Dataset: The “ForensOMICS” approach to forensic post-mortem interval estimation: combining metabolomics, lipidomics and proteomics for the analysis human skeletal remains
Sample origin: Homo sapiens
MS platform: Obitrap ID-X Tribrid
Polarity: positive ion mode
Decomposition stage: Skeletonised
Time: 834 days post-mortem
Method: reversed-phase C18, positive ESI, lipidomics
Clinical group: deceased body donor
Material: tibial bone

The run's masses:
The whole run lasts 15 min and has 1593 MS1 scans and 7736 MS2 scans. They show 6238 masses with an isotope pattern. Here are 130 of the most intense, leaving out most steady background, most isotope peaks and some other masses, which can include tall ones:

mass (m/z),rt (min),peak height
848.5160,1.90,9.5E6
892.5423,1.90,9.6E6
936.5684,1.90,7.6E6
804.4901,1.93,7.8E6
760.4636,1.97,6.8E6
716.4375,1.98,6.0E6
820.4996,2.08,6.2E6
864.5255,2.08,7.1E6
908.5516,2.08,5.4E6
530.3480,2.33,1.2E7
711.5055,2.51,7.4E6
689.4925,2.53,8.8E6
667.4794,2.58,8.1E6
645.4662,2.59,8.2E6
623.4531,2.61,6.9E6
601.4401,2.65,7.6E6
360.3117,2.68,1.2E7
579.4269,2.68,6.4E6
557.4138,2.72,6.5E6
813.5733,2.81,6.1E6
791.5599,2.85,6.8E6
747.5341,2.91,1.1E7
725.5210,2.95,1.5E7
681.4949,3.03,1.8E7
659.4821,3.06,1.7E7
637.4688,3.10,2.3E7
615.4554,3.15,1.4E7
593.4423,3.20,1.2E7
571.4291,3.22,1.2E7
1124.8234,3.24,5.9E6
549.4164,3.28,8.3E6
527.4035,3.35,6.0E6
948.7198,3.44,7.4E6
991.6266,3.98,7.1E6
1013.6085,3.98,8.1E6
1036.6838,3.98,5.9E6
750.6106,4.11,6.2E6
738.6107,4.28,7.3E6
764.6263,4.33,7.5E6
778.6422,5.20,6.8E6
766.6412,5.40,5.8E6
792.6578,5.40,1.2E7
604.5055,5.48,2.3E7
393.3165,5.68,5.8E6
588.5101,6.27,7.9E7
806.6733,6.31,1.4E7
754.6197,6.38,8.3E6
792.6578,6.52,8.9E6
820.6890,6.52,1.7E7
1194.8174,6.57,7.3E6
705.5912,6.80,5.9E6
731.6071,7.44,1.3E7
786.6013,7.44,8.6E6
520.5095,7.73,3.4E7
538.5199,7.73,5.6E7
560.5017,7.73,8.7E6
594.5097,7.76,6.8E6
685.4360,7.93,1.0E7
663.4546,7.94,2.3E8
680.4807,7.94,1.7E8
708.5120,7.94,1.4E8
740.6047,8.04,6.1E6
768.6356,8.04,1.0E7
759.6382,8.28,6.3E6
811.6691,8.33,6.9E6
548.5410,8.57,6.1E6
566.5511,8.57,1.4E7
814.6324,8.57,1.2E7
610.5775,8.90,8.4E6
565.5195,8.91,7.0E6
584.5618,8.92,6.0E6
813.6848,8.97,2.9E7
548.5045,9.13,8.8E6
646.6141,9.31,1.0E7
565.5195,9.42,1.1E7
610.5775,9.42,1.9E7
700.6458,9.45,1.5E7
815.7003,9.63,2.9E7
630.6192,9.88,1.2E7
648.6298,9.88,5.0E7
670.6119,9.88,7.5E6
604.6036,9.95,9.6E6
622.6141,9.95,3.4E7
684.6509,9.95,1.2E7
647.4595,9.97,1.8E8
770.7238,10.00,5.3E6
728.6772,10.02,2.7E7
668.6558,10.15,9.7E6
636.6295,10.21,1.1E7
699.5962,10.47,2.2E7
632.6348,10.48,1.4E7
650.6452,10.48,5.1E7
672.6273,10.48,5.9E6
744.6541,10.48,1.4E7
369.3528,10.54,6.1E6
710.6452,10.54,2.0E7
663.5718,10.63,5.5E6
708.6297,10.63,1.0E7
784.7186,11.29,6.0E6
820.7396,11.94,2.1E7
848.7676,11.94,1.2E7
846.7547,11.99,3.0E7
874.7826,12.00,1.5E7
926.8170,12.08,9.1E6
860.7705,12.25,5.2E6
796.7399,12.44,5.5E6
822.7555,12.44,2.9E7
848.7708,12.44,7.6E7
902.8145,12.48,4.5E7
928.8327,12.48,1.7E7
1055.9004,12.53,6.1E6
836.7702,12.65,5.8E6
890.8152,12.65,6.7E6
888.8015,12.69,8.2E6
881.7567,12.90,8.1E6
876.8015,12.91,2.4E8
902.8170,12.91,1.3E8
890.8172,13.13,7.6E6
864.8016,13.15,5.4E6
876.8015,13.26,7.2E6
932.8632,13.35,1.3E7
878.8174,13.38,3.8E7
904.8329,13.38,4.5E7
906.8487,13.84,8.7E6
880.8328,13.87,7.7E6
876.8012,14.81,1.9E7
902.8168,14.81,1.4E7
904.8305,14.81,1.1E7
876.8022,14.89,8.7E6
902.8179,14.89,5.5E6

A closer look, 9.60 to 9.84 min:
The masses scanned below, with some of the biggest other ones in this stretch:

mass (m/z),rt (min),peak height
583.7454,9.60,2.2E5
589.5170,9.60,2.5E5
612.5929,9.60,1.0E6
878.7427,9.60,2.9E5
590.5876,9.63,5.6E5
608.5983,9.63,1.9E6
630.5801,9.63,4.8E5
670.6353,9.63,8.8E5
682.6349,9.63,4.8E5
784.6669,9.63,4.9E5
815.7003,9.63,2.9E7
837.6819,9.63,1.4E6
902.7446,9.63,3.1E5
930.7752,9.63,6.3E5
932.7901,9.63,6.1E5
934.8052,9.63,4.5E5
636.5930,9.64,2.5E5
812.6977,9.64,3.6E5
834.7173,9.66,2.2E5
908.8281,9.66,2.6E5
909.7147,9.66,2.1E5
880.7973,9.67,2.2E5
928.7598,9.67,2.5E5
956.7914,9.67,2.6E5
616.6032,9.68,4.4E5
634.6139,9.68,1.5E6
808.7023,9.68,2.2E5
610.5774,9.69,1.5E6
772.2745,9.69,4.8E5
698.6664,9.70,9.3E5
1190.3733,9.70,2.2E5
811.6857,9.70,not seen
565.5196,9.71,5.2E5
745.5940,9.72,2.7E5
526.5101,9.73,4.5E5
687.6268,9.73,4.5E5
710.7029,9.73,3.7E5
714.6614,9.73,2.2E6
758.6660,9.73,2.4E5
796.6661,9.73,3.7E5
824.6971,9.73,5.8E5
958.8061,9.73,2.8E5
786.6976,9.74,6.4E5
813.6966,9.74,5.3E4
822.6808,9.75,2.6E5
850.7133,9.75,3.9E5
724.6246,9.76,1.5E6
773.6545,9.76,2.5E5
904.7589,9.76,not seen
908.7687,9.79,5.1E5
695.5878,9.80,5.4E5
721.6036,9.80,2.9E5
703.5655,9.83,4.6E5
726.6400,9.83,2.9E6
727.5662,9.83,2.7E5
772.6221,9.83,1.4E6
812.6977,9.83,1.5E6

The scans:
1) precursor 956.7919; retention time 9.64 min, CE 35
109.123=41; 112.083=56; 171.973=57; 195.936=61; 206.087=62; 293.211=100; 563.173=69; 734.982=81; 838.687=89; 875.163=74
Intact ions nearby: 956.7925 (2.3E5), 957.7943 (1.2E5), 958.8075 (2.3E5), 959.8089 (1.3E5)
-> Tentative composition C59H106NO8+. This scan alone may not settle the call. Much of the strong signal is not assigned to this ion.

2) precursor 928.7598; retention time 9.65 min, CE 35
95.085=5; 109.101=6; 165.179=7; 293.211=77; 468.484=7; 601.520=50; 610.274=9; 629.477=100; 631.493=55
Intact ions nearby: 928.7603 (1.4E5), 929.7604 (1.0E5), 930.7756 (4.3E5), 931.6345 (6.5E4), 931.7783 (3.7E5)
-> Tentative composition C57H102NO8+.
Peak assignments:
95.085 = C7H11+
109.101 = C8H13+
293.211 = C18H29O3+
601.520 = C39H69O4+
629.477 = C39H65O6+
631.493 = C39H67O6+

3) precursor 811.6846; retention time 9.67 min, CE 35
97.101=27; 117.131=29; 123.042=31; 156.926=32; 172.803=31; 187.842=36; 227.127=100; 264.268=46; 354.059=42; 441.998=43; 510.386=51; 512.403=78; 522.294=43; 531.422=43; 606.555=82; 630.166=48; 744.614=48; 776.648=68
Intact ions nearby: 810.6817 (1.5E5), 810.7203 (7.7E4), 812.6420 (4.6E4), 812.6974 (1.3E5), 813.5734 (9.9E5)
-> Tentative composition C48H92NO8+. What was isolated is the M+1 isotope of that ion.

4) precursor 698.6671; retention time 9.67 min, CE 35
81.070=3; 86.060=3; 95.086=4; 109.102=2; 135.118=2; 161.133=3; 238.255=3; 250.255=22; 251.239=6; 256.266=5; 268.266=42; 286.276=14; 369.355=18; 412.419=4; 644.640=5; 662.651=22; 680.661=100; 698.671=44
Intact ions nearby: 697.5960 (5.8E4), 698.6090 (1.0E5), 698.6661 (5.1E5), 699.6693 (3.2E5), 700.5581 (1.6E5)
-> Tentative composition C43H88NO5+. This scan alone may not settle the call.

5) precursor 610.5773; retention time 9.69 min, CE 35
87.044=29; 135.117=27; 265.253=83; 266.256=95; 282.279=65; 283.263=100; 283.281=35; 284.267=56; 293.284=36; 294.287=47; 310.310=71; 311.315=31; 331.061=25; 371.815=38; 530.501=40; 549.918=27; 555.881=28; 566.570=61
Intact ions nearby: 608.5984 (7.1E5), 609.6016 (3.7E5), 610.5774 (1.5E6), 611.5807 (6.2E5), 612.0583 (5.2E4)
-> Tentative composition C38H76NO4+.

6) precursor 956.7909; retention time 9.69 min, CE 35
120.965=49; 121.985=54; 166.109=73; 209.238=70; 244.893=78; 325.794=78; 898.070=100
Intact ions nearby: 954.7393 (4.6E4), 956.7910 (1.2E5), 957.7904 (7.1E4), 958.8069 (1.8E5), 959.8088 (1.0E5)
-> Tentative composition C59H106NO8+. This scan alone may not settle the call. Much of the strong signal is not assigned to this ion.

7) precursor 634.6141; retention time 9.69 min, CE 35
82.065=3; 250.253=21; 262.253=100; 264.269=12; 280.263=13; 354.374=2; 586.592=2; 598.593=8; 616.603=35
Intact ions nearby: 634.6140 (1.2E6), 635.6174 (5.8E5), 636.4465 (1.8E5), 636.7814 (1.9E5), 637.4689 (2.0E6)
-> The ion is C41H80NO3+.
Peak assignments:
250.253 = C17H32N+
262.253 = C18H32N+
264.269 = C18H34N+
280.263 = C18H34NO+
598.593 = C41H76NO+
616.603 = C41H78NO2+

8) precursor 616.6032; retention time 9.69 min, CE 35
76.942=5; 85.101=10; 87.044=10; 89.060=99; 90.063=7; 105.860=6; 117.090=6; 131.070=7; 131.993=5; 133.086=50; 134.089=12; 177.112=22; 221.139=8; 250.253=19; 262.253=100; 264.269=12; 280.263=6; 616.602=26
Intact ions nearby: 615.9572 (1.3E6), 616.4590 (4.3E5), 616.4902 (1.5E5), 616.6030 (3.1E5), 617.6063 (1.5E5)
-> Appears at about the same time as scan 7, which has this ion among its fragments, so it may be a piece broken off in the ion source. From this scan alone: Tentative composition C41H78NO2+. Another ion of the same compound would help confirm this. The spectrum may be mixed.
Peak assignments:
85.101 = C6H13+
87.044 = C4H7O2+
117.090 = C6H13O2+
250.253 = C17H32N+
262.253 = C18H32N+
264.269 = C18H34N+
280.263 = C18H34NO+
616.602 = C41H78NO2+ precursor

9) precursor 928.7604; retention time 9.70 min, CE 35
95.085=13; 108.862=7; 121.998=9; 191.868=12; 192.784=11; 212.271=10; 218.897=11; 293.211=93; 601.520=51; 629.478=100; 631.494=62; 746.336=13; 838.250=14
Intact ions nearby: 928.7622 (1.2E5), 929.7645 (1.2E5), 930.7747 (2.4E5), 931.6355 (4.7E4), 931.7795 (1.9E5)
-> Tentative composition C57H102NO8+.
Peak assignments:
95.085 = C7H11+
293.211 = C18H29O3+
601.520 = C39H69O4+
629.478 = C39H65O6+
631.494 = C39H67O6+

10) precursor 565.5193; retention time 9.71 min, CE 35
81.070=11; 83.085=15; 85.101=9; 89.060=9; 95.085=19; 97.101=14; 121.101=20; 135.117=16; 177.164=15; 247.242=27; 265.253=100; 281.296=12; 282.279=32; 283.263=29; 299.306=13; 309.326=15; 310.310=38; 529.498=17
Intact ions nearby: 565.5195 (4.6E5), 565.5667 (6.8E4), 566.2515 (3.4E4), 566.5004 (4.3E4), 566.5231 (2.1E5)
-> Tentative composition C36H69O4+.
Peak assignments:
81.070 = C6H9+
83.085 = C6H11+
85.101 = C6H13+
95.085 = C7H11+
97.101 = C7H13+
121.101 = C9H13+
135.117 = C10H15+
177.164 = C13H21+
247.242 = C18H31+
265.253 = C18H33O+
283.263 = C18H35O2+
529.498 = C36H65O2+

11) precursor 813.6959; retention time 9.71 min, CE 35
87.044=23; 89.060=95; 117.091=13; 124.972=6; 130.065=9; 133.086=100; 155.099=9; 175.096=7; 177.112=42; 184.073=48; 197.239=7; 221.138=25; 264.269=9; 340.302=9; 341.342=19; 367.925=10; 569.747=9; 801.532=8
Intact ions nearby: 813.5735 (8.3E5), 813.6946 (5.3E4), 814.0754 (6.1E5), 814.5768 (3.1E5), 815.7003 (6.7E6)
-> Fragments with one fitting formula: 130.065 C9H8N+, 117.091 C6H13O2+, 89.060 C4H9O2+, 87.044 C4H7O2+. No formula scored well. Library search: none. The spectrum may be mixed.

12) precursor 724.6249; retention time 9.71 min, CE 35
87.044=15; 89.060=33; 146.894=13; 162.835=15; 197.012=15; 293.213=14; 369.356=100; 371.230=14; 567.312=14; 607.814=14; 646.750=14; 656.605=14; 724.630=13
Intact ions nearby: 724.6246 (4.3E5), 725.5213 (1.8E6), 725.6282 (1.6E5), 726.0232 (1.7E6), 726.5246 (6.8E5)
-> Fragments with one fitting formula: 89.060 C4H9O2+, 87.044 C4H7O2+. No formula scored well. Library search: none.

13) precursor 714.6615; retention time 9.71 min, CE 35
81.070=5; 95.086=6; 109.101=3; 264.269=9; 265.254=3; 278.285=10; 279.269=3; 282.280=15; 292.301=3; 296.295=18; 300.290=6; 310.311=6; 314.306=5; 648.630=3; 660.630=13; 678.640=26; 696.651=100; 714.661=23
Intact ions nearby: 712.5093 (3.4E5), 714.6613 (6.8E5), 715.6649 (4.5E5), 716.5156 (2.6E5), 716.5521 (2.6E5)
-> A weak lead: Cer 43:0;O5, C43H87NO6, [M+H]+.
Peak assignments:
81.070 = C6H9+
95.086 = C7H11+
264.269 = C18H34N+
278.285 = C19H36N+
282.280 = C18H36NO+
296.295 = C19H38NO+
300.290 = C18H38NO2+
310.311 = C20H40NO+
314.306 = C19H40NO2+
660.630 = C43H82NO3+
678.640 = C43H84NO4+
696.651 = C43H86NO5+
714.661 = C43H88NO6+ precursor

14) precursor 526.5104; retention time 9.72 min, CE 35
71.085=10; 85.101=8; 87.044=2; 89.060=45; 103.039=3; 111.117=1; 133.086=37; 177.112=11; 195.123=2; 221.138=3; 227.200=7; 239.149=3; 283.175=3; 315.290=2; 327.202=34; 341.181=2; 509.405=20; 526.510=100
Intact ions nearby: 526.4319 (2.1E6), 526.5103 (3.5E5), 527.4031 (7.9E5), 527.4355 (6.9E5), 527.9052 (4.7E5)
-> Fragments with one fitting formula: 103.039 C4H7O3+, 89.060 C4H9O2+, 87.044 C4H7O2+, 85.101 C6H13+, 71.085 C5H11+. No formula scored well. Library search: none. The spectrum may be mixed.

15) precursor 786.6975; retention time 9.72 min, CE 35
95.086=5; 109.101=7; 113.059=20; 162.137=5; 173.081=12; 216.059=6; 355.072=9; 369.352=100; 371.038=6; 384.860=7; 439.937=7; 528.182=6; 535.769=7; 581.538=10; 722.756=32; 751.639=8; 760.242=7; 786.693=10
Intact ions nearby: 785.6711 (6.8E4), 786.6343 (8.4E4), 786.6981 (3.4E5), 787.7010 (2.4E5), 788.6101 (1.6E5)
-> Tentative composition C50H92NO5+. This scan alone may not settle the call.
Peak assignments:
95.086 = C7H11+
109.101 = C8H13+
113.059 = C6H9O2+
173.081 = C8H13O4+
369.352 = C27H45+
786.693 = C50H92NO5+ precursor

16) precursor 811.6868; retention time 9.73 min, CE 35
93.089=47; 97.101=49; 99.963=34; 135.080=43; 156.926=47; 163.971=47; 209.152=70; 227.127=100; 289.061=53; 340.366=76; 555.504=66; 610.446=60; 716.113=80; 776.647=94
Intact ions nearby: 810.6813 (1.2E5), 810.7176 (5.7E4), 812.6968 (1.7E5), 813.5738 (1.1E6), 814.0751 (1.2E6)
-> Tentative composition C48H92NO8+. What was isolated is the M+1 isotope of that ion.

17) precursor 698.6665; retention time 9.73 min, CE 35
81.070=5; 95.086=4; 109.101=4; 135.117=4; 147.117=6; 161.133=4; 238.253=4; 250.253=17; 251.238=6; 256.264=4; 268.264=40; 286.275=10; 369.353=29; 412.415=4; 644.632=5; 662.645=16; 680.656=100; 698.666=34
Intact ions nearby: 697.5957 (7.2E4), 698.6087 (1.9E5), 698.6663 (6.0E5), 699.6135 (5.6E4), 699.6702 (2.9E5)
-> Ion C43H88NO5+, likely [M+H]+ of C43H87NO5; structure open.
Peak assignments:
81.070 = C6H9+
95.086 = C7H11+
135.117 = C10H15+
147.117 = C11H15+
238.253 = C16H32N+
250.253 = C17H32N+
251.238 = C17H31O+
268.264 = C17H34NO+
286.275 = C17H36NO2+
644.632 = C43H82NO2+
662.645 = C43H84NO3+
680.656 = C43H86NO4+
698.666 = C43H88NO5+ precursor

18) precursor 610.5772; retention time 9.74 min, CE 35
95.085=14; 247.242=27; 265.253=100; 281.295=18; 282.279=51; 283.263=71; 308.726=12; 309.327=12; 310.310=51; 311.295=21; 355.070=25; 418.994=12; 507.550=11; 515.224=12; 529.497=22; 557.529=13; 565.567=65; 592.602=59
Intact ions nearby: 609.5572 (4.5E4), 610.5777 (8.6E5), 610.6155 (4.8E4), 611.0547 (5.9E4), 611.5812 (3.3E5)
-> The ion is C38H76NO4+. Class: Fatty Acyls.
Peak assignments:
95.085 = C7H11+
247.242 = C18H31+
265.253 = C18H33O+
282.279 = C18H36NO+
283.263 = C18H35O2+
310.310 = C20H40NO+
311.295 = C20H39O2+
507.550 = C35H71O+
529.497 = C36H65O2+
557.529 = C38H69O2+

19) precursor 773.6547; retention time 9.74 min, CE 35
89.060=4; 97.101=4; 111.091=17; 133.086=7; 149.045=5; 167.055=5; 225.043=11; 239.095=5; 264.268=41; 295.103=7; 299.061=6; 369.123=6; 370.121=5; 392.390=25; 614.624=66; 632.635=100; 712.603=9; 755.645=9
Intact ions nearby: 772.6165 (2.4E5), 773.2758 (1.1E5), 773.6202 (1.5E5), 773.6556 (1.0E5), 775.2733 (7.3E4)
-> A weak lead: PE-Cer 42:1;O2, C44H89N2O6P, [M+H]+. The spectrum may be mixed.
Peak assignments:
111.091 = C6H11N2+
264.268 = C18H34N+
392.390 = C26H50NO+
614.624 = C42H80NO+
632.635 = C42H82NO2+
712.603 = C42H83NO5P+
755.645 = C44H88N2O5P+

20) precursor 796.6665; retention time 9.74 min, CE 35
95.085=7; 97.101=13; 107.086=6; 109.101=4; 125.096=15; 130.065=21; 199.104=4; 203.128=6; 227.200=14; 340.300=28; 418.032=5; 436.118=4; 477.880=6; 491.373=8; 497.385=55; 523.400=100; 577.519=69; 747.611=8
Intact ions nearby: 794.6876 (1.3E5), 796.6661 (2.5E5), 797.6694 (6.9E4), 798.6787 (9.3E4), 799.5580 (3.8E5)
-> The ion is C47H90NO8+.
Peak assignments:
95.085 = C7H11+
97.101 = C7H13+
107.086 = C8H11+
125.096 = C8H13O+
203.128 = C10H19O4+
227.200 = C14H27O2+
340.300 = C24H38N+
497.385 = C29H53O6+
523.400 = C31H55O6+
577.519 = C37H69O4+
747.611 = C46H83O7+

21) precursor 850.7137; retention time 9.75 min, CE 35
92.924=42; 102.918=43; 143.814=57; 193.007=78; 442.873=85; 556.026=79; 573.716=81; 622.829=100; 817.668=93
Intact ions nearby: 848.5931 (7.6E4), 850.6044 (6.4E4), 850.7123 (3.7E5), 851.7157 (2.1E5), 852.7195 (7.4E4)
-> Tentative composition C51H96NO8+. This scan alone may not settle the call. Much of the strong signal is not assigned to this ion.

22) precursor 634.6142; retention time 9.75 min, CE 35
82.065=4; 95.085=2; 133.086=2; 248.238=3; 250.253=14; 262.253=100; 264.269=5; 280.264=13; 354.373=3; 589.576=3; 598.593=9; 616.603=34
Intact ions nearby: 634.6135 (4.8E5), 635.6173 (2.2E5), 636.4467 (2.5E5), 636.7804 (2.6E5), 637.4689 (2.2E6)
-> The ion is C41H80NO3+. Class: Fatty Acyls.
Peak assignments:
250.253 = C17H32N+
262.253 = C18H32N+
264.269 = C18H34N+
280.264 = C18H34NO+
598.593 = C41H76NO+
616.603 = C41H78NO2+

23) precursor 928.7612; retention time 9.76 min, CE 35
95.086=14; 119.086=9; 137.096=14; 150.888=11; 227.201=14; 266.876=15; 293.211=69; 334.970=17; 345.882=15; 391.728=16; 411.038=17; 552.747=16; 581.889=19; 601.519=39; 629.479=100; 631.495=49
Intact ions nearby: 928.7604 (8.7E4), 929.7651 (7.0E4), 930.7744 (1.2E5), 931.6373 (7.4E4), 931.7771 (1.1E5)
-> Tentative composition C57H102NO8+.
Peak assignments:
95.086 = C7H11+
119.086 = C9H11+
137.096 = C9H13O+
227.201 = C14H27O2+
293.211 = C18H29O3+
601.519 = C39H69O4+
629.479 = C39H65O6+
631.495 = C39H67O6+

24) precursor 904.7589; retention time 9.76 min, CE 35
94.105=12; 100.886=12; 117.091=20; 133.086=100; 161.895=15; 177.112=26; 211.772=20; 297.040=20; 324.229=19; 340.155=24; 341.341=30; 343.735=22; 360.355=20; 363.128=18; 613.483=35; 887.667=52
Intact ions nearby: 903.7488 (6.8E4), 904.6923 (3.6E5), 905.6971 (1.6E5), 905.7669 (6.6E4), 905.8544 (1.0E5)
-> Tentative composition C55H102NO8+. This scan alone may not settle the call.

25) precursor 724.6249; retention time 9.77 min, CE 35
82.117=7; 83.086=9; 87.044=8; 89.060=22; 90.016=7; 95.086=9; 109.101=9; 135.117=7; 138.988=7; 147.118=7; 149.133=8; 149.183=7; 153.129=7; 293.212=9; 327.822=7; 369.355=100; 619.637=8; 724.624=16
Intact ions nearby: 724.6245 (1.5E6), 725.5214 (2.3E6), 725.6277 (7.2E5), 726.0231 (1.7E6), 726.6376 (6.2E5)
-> Fragments with one fitting formula: 135.117 C10H15+, 109.101 C8H13+, 95.086 C7H11+, 89.060 C4H9O2+, 87.044 C4H7O2+, 83.086 C6H11+. No formula scored well. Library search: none.

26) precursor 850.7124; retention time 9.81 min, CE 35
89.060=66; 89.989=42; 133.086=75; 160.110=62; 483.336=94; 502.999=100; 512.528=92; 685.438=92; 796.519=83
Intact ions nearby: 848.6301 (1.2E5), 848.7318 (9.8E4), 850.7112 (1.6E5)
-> Tentative composition C51H96NO8+. This scan alone may not settle the call.

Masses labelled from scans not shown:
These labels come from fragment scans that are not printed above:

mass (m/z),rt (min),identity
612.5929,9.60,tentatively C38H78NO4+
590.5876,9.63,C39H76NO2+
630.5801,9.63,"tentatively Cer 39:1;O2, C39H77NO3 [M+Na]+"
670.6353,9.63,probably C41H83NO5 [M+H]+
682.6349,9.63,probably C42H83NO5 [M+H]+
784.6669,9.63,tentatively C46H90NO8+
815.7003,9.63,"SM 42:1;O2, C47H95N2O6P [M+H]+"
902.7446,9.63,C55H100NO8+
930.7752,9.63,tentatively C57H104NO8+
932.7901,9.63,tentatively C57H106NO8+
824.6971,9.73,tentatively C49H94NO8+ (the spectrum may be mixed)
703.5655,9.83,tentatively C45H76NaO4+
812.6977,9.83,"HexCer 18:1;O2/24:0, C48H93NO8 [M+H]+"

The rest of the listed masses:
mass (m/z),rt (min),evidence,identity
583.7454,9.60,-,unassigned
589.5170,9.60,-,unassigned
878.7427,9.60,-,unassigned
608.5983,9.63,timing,probably [M+H]+ of the molecule that gives 630.5801 (tentatively Cer 39:1;O2)
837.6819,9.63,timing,probably [M+Na]+ of the molecule that gives 815.7003 (SM 42:1;O2)
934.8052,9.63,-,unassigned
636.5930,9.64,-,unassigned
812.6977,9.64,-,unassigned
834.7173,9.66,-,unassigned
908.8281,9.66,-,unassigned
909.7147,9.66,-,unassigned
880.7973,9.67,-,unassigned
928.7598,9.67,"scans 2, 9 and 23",tentatively C57H102NO8+
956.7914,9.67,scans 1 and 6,tentatively C59H106NO8+ (the spectrum may be mixed)
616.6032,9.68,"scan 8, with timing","C41H78NO2+, probably an in-source fragment of the molecule that gives 634.6139 (C41H80NO3+)"
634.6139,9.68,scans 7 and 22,C41H80NO3+
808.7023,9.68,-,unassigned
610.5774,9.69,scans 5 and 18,tentatively C38H76NO4+
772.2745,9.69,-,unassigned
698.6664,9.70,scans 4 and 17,probably C43H87NO5 [M+H]+
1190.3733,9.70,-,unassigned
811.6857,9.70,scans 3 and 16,"perhaps an isotope peak of C48H92NO8+ (not in the survey scan, so doubtful)"
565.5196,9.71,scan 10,tentatively C36H69O4+
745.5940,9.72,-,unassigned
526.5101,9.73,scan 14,unassigned
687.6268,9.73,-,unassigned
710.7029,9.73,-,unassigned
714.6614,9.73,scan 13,"tentatively Cer 43:0;O5, C43H87NO6 [M+H]+"
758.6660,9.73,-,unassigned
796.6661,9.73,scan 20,C47H90NO8+
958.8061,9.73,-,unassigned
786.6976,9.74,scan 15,tentatively C50H92NO5+
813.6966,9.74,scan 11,unassigned
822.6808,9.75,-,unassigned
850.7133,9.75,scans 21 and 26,tentatively C51H96NO8+ (the spectrum may be mixed)
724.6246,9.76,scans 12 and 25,unassigned
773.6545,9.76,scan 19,"tentatively PE-Cer 42:1;O2, C44H89N2O6P [M+H]+ (the spectrum may be mixed)"
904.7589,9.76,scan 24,"tentatively C55H102NO8+ (not in the survey scan, so doubtful)"
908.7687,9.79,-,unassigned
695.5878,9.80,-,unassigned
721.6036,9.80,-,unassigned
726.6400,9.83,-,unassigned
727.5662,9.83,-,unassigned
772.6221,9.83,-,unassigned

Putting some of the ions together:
- At 9.63 min, 2 masses probably come from one molecule, SM 42:1;O2 (C47H95N2O6P): 815.7003 [M+H]+ and 837.6819 [M+Na]+.
- At 9.63 min, 2 masses probably come from one molecule, tentatively Cer 39:1;O2 (C39H77NO3): 630.5801 [M+Na]+ and 608.5983 [M+H]+.